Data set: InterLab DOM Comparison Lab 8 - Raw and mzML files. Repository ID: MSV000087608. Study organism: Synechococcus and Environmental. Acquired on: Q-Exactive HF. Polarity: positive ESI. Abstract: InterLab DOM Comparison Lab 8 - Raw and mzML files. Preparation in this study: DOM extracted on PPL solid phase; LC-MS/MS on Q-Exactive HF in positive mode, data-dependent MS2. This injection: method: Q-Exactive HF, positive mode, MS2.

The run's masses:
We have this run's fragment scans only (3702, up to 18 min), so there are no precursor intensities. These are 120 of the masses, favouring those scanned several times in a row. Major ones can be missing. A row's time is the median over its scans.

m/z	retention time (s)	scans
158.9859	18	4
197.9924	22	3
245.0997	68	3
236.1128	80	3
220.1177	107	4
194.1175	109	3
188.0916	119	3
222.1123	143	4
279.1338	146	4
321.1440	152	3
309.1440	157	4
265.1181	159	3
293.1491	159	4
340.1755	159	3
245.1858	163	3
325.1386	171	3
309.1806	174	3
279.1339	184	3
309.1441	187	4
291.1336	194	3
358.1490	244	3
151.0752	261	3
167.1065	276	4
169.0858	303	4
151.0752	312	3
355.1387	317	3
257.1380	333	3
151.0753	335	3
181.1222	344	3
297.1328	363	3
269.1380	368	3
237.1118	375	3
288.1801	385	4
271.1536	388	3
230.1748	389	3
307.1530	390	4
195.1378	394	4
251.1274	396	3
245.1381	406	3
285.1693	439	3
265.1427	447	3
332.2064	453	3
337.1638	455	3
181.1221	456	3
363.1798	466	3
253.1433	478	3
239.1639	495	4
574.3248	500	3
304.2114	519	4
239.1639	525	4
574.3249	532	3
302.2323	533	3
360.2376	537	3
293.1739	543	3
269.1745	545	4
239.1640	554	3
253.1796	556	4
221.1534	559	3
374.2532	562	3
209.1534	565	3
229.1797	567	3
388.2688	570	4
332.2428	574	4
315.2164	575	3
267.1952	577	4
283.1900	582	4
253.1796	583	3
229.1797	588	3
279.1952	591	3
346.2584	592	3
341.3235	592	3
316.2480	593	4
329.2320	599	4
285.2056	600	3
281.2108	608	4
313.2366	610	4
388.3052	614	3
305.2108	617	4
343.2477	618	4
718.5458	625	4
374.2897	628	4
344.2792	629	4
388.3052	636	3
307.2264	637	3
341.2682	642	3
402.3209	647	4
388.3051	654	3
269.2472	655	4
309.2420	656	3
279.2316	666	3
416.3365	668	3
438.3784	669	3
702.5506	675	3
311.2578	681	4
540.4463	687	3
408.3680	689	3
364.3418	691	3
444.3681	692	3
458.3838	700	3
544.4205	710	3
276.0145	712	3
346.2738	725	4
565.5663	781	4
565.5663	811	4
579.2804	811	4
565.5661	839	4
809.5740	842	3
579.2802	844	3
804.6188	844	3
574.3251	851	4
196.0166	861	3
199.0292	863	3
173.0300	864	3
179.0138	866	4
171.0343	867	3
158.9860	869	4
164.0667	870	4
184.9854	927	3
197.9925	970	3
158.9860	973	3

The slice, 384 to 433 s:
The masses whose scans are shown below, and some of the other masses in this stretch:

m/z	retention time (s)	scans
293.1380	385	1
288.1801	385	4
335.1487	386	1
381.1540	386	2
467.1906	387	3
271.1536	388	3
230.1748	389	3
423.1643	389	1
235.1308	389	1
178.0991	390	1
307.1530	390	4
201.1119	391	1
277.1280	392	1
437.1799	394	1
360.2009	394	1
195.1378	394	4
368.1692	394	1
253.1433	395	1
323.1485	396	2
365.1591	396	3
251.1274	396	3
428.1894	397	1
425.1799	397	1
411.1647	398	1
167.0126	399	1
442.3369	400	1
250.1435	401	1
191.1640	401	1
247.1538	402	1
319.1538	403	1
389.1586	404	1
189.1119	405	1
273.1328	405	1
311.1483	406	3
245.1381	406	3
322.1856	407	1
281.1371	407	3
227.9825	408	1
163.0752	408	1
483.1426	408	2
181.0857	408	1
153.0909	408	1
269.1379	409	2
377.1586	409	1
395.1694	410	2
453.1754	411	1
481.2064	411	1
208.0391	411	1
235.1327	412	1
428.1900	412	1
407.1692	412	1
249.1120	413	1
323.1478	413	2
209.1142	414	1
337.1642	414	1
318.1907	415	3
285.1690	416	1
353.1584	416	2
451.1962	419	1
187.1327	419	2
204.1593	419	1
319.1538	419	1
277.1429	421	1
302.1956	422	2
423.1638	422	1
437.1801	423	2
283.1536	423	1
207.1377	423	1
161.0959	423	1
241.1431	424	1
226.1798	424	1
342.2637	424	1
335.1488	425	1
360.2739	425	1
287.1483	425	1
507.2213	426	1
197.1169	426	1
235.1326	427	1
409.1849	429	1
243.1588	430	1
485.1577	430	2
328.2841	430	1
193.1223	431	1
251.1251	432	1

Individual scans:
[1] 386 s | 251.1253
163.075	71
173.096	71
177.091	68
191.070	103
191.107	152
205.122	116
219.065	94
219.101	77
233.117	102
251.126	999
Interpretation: C12H20NaO4+; most likely C12H20O4 as [M+Na]+. No structure assigned. (p = 0.85).
Assigned peaks:
  163.075 = C10H11O2+
  173.096 = C12H13O+
  177.091 = C11H13O2+
  191.107 = C12H15O2+
  251.126 = C12H20NaO4+ (precursor)

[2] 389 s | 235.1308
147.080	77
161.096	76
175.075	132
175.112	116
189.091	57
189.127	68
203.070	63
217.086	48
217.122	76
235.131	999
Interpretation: Best ion formula, uncertain: C12H20NaO3+. A better scan would help confirm this. (p = 0.84).
Assigned peaks:
  147.080 = C10H11O+
  161.096 = C11H13O+
  175.112 = C12H15O+
  235.131 = C12H20NaO3+ (precursor)

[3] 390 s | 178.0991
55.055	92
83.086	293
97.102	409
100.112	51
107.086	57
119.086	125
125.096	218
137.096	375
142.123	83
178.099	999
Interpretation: C8H17ClNO+; most likely C8H16ClNO as [M+H]+. No structure assigned. (p = 0.85).
Chance of each structure for C8H16ClNO [M+H]+:
  8-chlorooctanamide, NC(=O)CCCCCCCCl: 34%
  3-chlorooctanamide, CCCCCC(Cl)CC(N)=O: 6%
  not listed: 60%
Assigned peaks:
  55.055 = C4H7+
  83.086 = C6H11+ loss of C2H6ClNO
  97.102 = C7H13+ loss of CH4ClNO
  100.112 = C6H14N+ loss of C2H3ClO
  142.123 = C8H16NO+ loss of HCl
  178.099 = C8H17ClNO+ (precursor)

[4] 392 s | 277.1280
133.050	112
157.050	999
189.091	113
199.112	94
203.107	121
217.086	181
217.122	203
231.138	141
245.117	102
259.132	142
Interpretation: Tentatively Triethyl citrate, CCOC(=O)CC(O)(CC(=O)OCC)C(=O)OCC (C12H20O7, [M+H]+). (p = 0.58).
Chance of each structure for C12H20O7 [M+H]+:
  Triethyl citrate, CCOC(=O)CC(O)(CC(=O)OCC)C(=O)OCC: 58%
  diethyl 3-hydroxy-3-(2-methoxyacetyl)pentanedioate, CCOC(=O)CC(O)(CC(=O)OCC)C(=O)COC: 3%
  not listed: 39%
Assigned peaks:
  133.050 = C5H9O4+
  157.050 = C7H9O4+

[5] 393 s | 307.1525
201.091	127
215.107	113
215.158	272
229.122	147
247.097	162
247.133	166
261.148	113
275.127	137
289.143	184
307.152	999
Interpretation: Mass differences fit H2O to 289.143, CH4O to 275.127, CH2O2 to 261.148, C2H4O2 to 247.133.

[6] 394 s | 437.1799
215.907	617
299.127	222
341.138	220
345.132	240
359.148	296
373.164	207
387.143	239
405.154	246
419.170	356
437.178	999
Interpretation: Mass differences fit H2O to 419.170, CH4O to 405.154, CH2O2 + H2O to 373.164.

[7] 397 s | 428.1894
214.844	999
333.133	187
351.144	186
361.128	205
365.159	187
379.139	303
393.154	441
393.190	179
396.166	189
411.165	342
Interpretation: Mass differences fit NH3 to 411.165, H2O + NH3 to 393.154.

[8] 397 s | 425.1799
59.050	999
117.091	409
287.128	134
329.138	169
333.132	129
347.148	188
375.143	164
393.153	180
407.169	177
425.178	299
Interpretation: C21H29O9+; most likely C21H28O9 as [M+H]+. No structure assigned. (p = 0.85).
Assigned peaks:
  59.050 = C3H7O+
  117.091 = C6H13O2+
  287.128 = C17H19O4+
  329.138 = C19H21O5+
  375.143 = C20H23O7+
  425.178 = C21H29O9+ (precursor)

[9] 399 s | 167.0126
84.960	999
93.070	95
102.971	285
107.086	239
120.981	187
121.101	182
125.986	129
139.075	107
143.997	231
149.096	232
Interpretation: Reads as inorganic or metal-containing ion. A better scan would help confirm this. (p = 0.78)

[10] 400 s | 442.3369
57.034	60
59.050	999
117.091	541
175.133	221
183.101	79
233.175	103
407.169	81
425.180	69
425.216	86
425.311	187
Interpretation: [M+NH4]+ of C21H44O8, probably PPG (7), CC(O)COC(C)COC(C)COC(C)COC(C)COC(C)COC(C)CO. (p = 0.82). Likely class: Organooxygen compounds.
Chance of each structure for C21H44O8 [M+NH4]+:
  PPG (7), CC(O)COC(C)COC(C)COC(C)COC(C)COC(C)COC(C)CO: 82%
  CC(O)COCC(C)OCC(C)OCC(C)OCC(C)OCC(C)OCC(C)O: 3%
  not listed: 15%
Assigned peaks:
  57.034 = C3H5O+
  59.050 = C3H7O+
  117.091 = C6H13O2+
  175.133 = C9H19O3+
  183.101 = C10H15O3+
  233.175 = C12H25O4+
  425.311 = C21H45O8+ loss of NH3

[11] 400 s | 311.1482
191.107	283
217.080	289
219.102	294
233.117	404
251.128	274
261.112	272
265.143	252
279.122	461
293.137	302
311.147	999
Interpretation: Mass differences fit H2O to 293.137, CH4O to 279.122, CH2O2 to 265.143, C2H4O2 to 251.128.

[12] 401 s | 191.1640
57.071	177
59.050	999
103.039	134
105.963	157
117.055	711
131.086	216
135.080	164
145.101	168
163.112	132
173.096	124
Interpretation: C10H23O3+; most likely C10H22O3 as [M+H]+. No structure assigned.

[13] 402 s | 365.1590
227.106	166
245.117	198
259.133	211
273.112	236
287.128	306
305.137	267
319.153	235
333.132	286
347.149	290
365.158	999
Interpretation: C19H25O7+; most likely C19H24O7 as [M+H]+. No structure assigned. (p = 0.86).
Assigned peaks:
  227.106 = C15H15O2+
  245.117 = C15H17O3+
  259.133 = C16H19O3+
  273.112 = C16H17O4+ loss of C3H8O3
  287.128 = C17H19O4+ loss of C2H6O3
  347.149 = C19H23O6+ loss of H2O
  365.158 = C19H25O7+ (precursor)

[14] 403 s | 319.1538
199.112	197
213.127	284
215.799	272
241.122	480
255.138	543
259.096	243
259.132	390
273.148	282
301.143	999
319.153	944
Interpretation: Ion formula C18H23O5+; adduct and structure open. (p = 1.00).
Assigned peaks:
  199.112 = C14H15O+
  213.127 = C15H17O+
  241.122 = C16H17O2+ loss of C2H6O3
  255.138 = C17H19O2+ loss of CH2O2 + H2O
  259.096 = C15H15O4+ loss of C3H8O
  259.132 = C16H19O3+ loss of C2H4O2
  273.148 = C17H21O3+ loss of CH2O2
  319.153 = C18H23O5+ (precursor)

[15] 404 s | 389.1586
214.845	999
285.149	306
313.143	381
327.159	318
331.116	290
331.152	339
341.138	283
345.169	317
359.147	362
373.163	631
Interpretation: Mass differences fit CO2 to 345.169.

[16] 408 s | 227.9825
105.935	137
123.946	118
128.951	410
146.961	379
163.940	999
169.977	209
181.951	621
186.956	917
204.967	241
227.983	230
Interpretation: Reads as inorganic or metal-containing ion. (p = 0.80)

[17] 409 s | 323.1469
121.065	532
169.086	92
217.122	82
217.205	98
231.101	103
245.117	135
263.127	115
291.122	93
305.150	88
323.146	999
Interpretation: Best ion formula, uncertain: C15H24NaO6+. Another ion of the same compound would help confirm this. (p = 0.67).
Assigned peaks:
  121.065 = C8H9O+
  169.086 = C9H13O3+
  217.122 = C14H17O2+
  231.101 = C14H15O3+
  245.117 = C15H17O3+
  263.127 = C15H19O4+
  323.146 = C15H24NaO6+ (precursor)

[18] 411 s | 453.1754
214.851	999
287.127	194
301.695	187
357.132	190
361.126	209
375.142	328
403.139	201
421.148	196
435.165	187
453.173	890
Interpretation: Mass differences fit H2O to 435.165.

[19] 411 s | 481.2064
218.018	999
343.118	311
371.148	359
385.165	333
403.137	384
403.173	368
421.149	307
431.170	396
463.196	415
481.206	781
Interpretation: C24H33O10+; most likely C24H32O10 as [M+H]+. No structure assigned. (p = 0.80).
Assigned peaks:
  385.165 = C22H25O6+
  421.149 = C21H25O9+ loss of C3H8O
  431.170 = C23H27O8+
  463.196 = C24H31O9+ loss of H2O
  481.206 = C24H33O10+ (precursor)

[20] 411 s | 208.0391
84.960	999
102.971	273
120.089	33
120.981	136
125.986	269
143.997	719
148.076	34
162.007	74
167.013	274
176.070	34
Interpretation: Probably not a sample metabolite as such: calcium adduct ion, CaC7H10N3O2+. A better scan would help confirm this. (p = 0.79)

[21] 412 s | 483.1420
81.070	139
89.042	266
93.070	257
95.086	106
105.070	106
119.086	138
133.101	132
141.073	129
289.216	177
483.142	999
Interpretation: Low-mass fragments fit 133.101 C10H13+, 119.086 C9H11+, 105.070 C8H9+, 95.086 C7H11+, 93.070 C7H9+, 81.070 C6H9+.

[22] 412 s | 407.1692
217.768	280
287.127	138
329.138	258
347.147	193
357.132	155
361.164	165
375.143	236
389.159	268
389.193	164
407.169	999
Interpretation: C21H27O8+; most likely C21H26O8 as [M+H]+. No structure assigned. (p = 0.81).
Assigned peaks:
  287.127 = C17H19O4+
  389.159 = C21H25O7+ loss of H2O
  407.169 = C21H27O8+ (precursor)

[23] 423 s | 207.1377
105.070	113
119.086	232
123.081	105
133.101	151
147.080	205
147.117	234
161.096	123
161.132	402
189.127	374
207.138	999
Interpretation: Ion formula C13H19O2+; adduct and structure open. (p = 1.00).
Assigned peaks:
  105.070 = C8H9+
  119.086 = C9H11+ loss of C4H8O2
  123.081 = C8H11O+ loss of C5H8O
  133.101 = C10H13+ loss of C3H6O2
  147.080 = C10H11O+ loss of C3H8O
  147.117 = C11H15+ loss of C2H4O2
  161.096 = C11H13O+ loss of C2H6O
  161.132 = C12H17+ loss of CH2O2
  189.127 = C13H17O+ loss of H2O
  207.138 = C13H19O2+ (precursor)

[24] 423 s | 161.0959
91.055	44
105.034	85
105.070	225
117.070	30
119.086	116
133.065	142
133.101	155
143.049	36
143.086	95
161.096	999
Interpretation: Ion formula C11H13O+; adduct and structure open. (p = 1.00).
Assigned peaks:
  91.055 = C7H7+ loss of C4H6O
  105.034 = C7H5O+ loss of C4H8
  105.070 = C8H9+ loss of C3H4O
  117.070 = C9H9+ loss of C2H4O
  119.086 = C9H11+ loss of C2H2O
  133.065 = C9H9O+ loss of C2H4
  133.101 = C10H13+ loss of CO
  143.086 = C11H11+ loss of H2O
  161.096 = C11H13O+ (precursor)

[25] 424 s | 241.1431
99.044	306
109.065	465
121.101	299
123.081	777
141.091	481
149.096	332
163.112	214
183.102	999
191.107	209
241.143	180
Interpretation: Ion formula C13H21O4+; adduct and structure open. (p = 1.00).
Assigned peaks:
  99.044 = C5H7O2+
  109.065 = C7H9O+
  121.101 = C9H13+
  123.081 = C8H11O+
  141.091 = C8H13O2+
  149.096 = C10H13O+ loss of C3H8O3
  163.112 = C11H15O+ loss of C2H6O3
  183.102 = C10H15O3+ loss of C3H6O
  191.107 = C12H15O2+
  241.143 = C13H21O4+ (precursor)

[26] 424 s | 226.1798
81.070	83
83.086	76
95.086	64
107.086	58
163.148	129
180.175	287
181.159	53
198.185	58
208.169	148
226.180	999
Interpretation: Ion formula C13H24NO2+; adduct and structure open. (p = 0.99).
Assigned peaks:
  81.070 = C6H9+
  83.086 = C6H11+
  95.086 = C7H11+
  107.086 = C8H11+
  163.148 = C12H19+ loss of CH5NO2
  180.175 = C12H22N+ loss of CH2O2
  181.159 = C12H21O+ loss of CH3NO
  198.185 = C12H24NO+ loss of CO
  208.169 = C13H22NO+ loss of H2O
  226.180 = C13H24NO2+ (precursor)

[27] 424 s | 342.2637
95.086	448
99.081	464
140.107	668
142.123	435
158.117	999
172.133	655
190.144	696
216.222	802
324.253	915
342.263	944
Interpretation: Ion formula C19H36NO4+; adduct and structure open. (p = 1.00).
Assigned peaks:
  95.086 = C7H11+
  99.081 = C6H11O+
  140.107 = C8H14NO+
  142.123 = C8H16NO+
  158.117 = C8H16NO2+
  172.133 = C9H18NO2+
  190.144 = C9H20NO3+
  342.263 = C19H36NO4+ (precursor)

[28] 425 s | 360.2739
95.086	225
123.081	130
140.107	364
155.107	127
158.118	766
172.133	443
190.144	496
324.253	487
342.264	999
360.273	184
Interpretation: C19H38NO5+; most likely C19H37NO5 as [M+H]+. No structure assigned. (p = 0.98).
Assigned peaks:
  95.086 = C7H11+
  123.081 = C8H11O+
  140.107 = C8H14NO+
  155.107 = C9H15O2+
  158.118 = C8H16NO2+
  172.133 = C9H18NO2+
  190.144 = C9H20NO3+
  324.253 = C19H34NO3+ loss of 2 H2O
  342.264 = C19H36NO4+ loss of H2O
  360.273 = C19H38NO5+ (precursor)

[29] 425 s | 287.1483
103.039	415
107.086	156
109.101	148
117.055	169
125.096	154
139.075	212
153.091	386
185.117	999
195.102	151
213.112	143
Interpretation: Ion formula C14H23O6+; adduct and structure open. (p = 0.97).
Assigned peaks:
  103.039 = C4H7O3+
  107.086 = C8H11+
  109.101 = C8H13+
  117.055 = C5H9O3+
  125.096 = C8H13O+
  139.075 = C8H11O2+
  153.091 = C9H13O2+
  185.117 = C10H17O3+
  195.102 = C11H15O3+ loss of C3H8O3
  213.112 = C11H17O4+ loss of C3H6O2

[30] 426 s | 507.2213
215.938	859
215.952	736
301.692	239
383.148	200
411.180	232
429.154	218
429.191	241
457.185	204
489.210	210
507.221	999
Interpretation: Best ion formula, uncertain: C26H35O10+. A better scan would help confirm this. (p = 0.81).
Assigned peaks:
  411.180 = C24H27O6+
  429.154 = C23H25O8+
  429.191 = C24H29O7+ loss of C2H6O3
  507.221 = C26H35O10+ (precursor)

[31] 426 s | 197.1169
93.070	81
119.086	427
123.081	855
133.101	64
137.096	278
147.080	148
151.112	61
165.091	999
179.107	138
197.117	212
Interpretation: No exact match. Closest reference: Methyl jasmonate, CCC=CCC1C(=O)CCC1CC(=O)OC ([M+H]+ 225.1485), shifted by -28.0313 (-C2H4). 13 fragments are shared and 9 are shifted. Ion C11H17O3+, neutral C11H16O3. The formula is firmer than the structure.
Assigned peaks:
  93.070 = C7H9+
  119.086 = C9H11+ loss of C2H6O3
  123.081 = C8H11O+ loss of C3H6O2
  133.101 = C10H13+ loss of CH2O2 + H2O
  137.096 = C9H13O+ loss of C2H4O2
  147.080 = C10H11O+
  151.112 = C10H15O+ loss of CH2O2
  165.091 = C10H13O2+ loss of CH4O
  179.107 = C11H15O2+ loss of H2O
  197.117 = C11H17O3+ (precursor)

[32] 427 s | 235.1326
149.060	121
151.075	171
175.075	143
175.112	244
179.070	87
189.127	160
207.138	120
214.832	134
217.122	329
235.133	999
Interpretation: Ion formula C14H19O3+; adduct and structure open. (p = 1.00).
Assigned peaks:
  149.060 = C9H9O2+ loss of C5H10O
  151.075 = C9H11O2+ loss of C5H8O
  175.075 = C11H11O2+ loss of C3H8O
  175.112 = C12H15O+ loss of C2H4O2
  179.070 = C10H11O3+ loss of C4H8
  189.127 = C13H17O+ loss of CH2O2
  207.138 = C13H19O2+ loss of CO
  217.122 = C14H17O2+ loss of H2O
  235.133 = C14H19O3+ (precursor)

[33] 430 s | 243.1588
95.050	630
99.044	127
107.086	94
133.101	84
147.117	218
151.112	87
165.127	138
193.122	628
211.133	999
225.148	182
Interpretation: Ion formula C13H23O4+; adduct and structure open. (p = 1.00).
Assigned peaks:
  95.050 = C6H7O+
  99.044 = C5H7O2+
  107.086 = C8H11+
  133.101 = C10H13+
  147.117 = C11H15+
  151.112 = C10H15O+ loss of C3H8O3
  165.127 = C11H17O+ loss of C2H6O3
  193.122 = C12H17O2+
  211.133 = C12H19O3+ loss of CH4O
  225.148 = C13H21O3+ loss of H2O

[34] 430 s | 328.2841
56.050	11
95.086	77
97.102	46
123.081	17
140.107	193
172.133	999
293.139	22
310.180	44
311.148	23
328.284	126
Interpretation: Ion formula C19H38NO3+; adduct and structure open. (p = 1.00).
Assigned peaks:
  95.086 = C7H11+
  97.102 = C7H13+
  140.107 = C8H14NO+
  172.133 = C9H18NO2+
  328.284 = C19H38NO3+ (precursor)

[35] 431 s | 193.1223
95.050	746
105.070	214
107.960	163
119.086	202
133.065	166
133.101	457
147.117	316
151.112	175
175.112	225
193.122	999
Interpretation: Ion formula C12H17O2+; adduct and structure open. (p = 1.00).
Assigned peaks:
  95.050 = C6H7O+ loss of C6H10O
  105.070 = C8H9+ loss of C4H8O2
  119.086 = C9H11+ loss of C3H6O2
  133.065 = C9H9O+ loss of C3H8O
  133.101 = C10H13+ loss of C2H4O2
  147.117 = C11H15+ loss of CH2O2
  151.112 = C10H15O+ loss of C2H2O
  175.112 = C12H15O+ loss of H2O
  193.122 = C12H17O2+ (precursor)

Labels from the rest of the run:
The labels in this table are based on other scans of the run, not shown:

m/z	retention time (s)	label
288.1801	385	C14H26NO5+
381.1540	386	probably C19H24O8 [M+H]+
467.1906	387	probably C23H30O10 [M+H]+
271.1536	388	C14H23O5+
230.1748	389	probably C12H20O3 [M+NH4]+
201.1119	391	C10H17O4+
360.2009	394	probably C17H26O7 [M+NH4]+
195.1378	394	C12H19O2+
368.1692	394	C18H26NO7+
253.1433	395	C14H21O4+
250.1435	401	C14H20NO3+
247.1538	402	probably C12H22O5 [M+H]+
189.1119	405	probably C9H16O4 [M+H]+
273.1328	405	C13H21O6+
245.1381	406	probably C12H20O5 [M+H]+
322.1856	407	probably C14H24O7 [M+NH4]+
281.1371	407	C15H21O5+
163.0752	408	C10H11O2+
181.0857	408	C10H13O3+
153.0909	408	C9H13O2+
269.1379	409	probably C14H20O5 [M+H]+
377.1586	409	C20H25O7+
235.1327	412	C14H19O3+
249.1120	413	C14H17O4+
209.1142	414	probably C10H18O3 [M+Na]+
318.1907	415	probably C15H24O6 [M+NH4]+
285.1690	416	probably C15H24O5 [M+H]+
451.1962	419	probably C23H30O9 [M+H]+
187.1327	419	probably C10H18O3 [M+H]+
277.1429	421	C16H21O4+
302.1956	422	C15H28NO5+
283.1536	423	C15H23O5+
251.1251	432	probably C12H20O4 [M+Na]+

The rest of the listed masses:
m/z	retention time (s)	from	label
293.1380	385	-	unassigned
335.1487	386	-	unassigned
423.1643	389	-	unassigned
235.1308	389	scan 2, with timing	probably [M+Na]+ of the molecule that gives 230.1748 (C12H20O3)
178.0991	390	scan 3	probably C8H16ClNO [M+H]+
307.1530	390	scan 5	unassigned
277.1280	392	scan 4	tentatively Triethyl citrate, C12H20O7 [M+H]+, usually a lab contaminant
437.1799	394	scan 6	unassigned
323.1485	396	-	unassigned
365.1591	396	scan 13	probably C19H24O7 [M+H]+
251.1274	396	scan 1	probably C12H20O4 [M+Na]+
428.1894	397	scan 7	unassigned
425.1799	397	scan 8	probably C21H28O9 [M+H]+
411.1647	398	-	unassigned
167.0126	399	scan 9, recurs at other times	probably an inorganic or metal-containing ion (perhaps background, or a peak's tail)
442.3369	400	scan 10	likely PPG (7), C21H44O8 [M+NH4]+, usually a lab contaminant
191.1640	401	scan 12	probably C10H22O3 [M+H]+
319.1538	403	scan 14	C18H23O5+
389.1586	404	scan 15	unassigned
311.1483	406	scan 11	unassigned
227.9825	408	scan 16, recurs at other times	probably an inorganic or metal-containing ion (perhaps background, or a peak's tail)
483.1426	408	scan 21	unassigned
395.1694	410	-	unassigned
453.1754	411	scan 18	unassigned
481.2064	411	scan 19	probably C24H32O10 [M+H]+
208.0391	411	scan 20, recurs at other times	probably a calcium adduct ion (perhaps background, or a peak's tail)
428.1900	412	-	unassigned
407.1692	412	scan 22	probably C21H26O8 [M+H]+
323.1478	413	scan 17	tentatively C15H24NaO6+
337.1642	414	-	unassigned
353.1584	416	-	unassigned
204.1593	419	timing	probably [M+NH4]+ of the molecule that gives 187.1327 (C10H18O3)
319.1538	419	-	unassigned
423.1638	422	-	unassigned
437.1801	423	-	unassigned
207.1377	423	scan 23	C13H19O2+
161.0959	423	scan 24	C11H13O+
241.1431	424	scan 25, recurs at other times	C13H21O4+ (perhaps background, or a peak's tail)
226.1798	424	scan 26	C13H24NO2+
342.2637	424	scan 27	C19H36NO4+
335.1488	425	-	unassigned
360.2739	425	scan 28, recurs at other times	probably C19H37NO5 [M+H]+ (perhaps background, or a peak's tail)
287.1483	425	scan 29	C14H23O6+
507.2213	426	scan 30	tentatively C26H35O10+
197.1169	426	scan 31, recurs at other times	probably C11H16O3 [M+H]+ (perhaps background, or a peak's tail)
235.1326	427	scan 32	C14H19O3+
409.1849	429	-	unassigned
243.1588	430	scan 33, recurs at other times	C13H23O4+ (perhaps background, or a peak's tail)
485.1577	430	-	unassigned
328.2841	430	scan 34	C19H38NO3+
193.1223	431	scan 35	C12H17O2+

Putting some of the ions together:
- At 389 s, 2 masses probably come from one molecule, C12H20O3: 230.1748 [M+NH4]+ and 235.1308 [M+Na]+.
- At 419 s, 2 masses probably come from one molecule, C10H18O3: 187.1327 [M+H]+ and 204.1593 [M+NH4]+.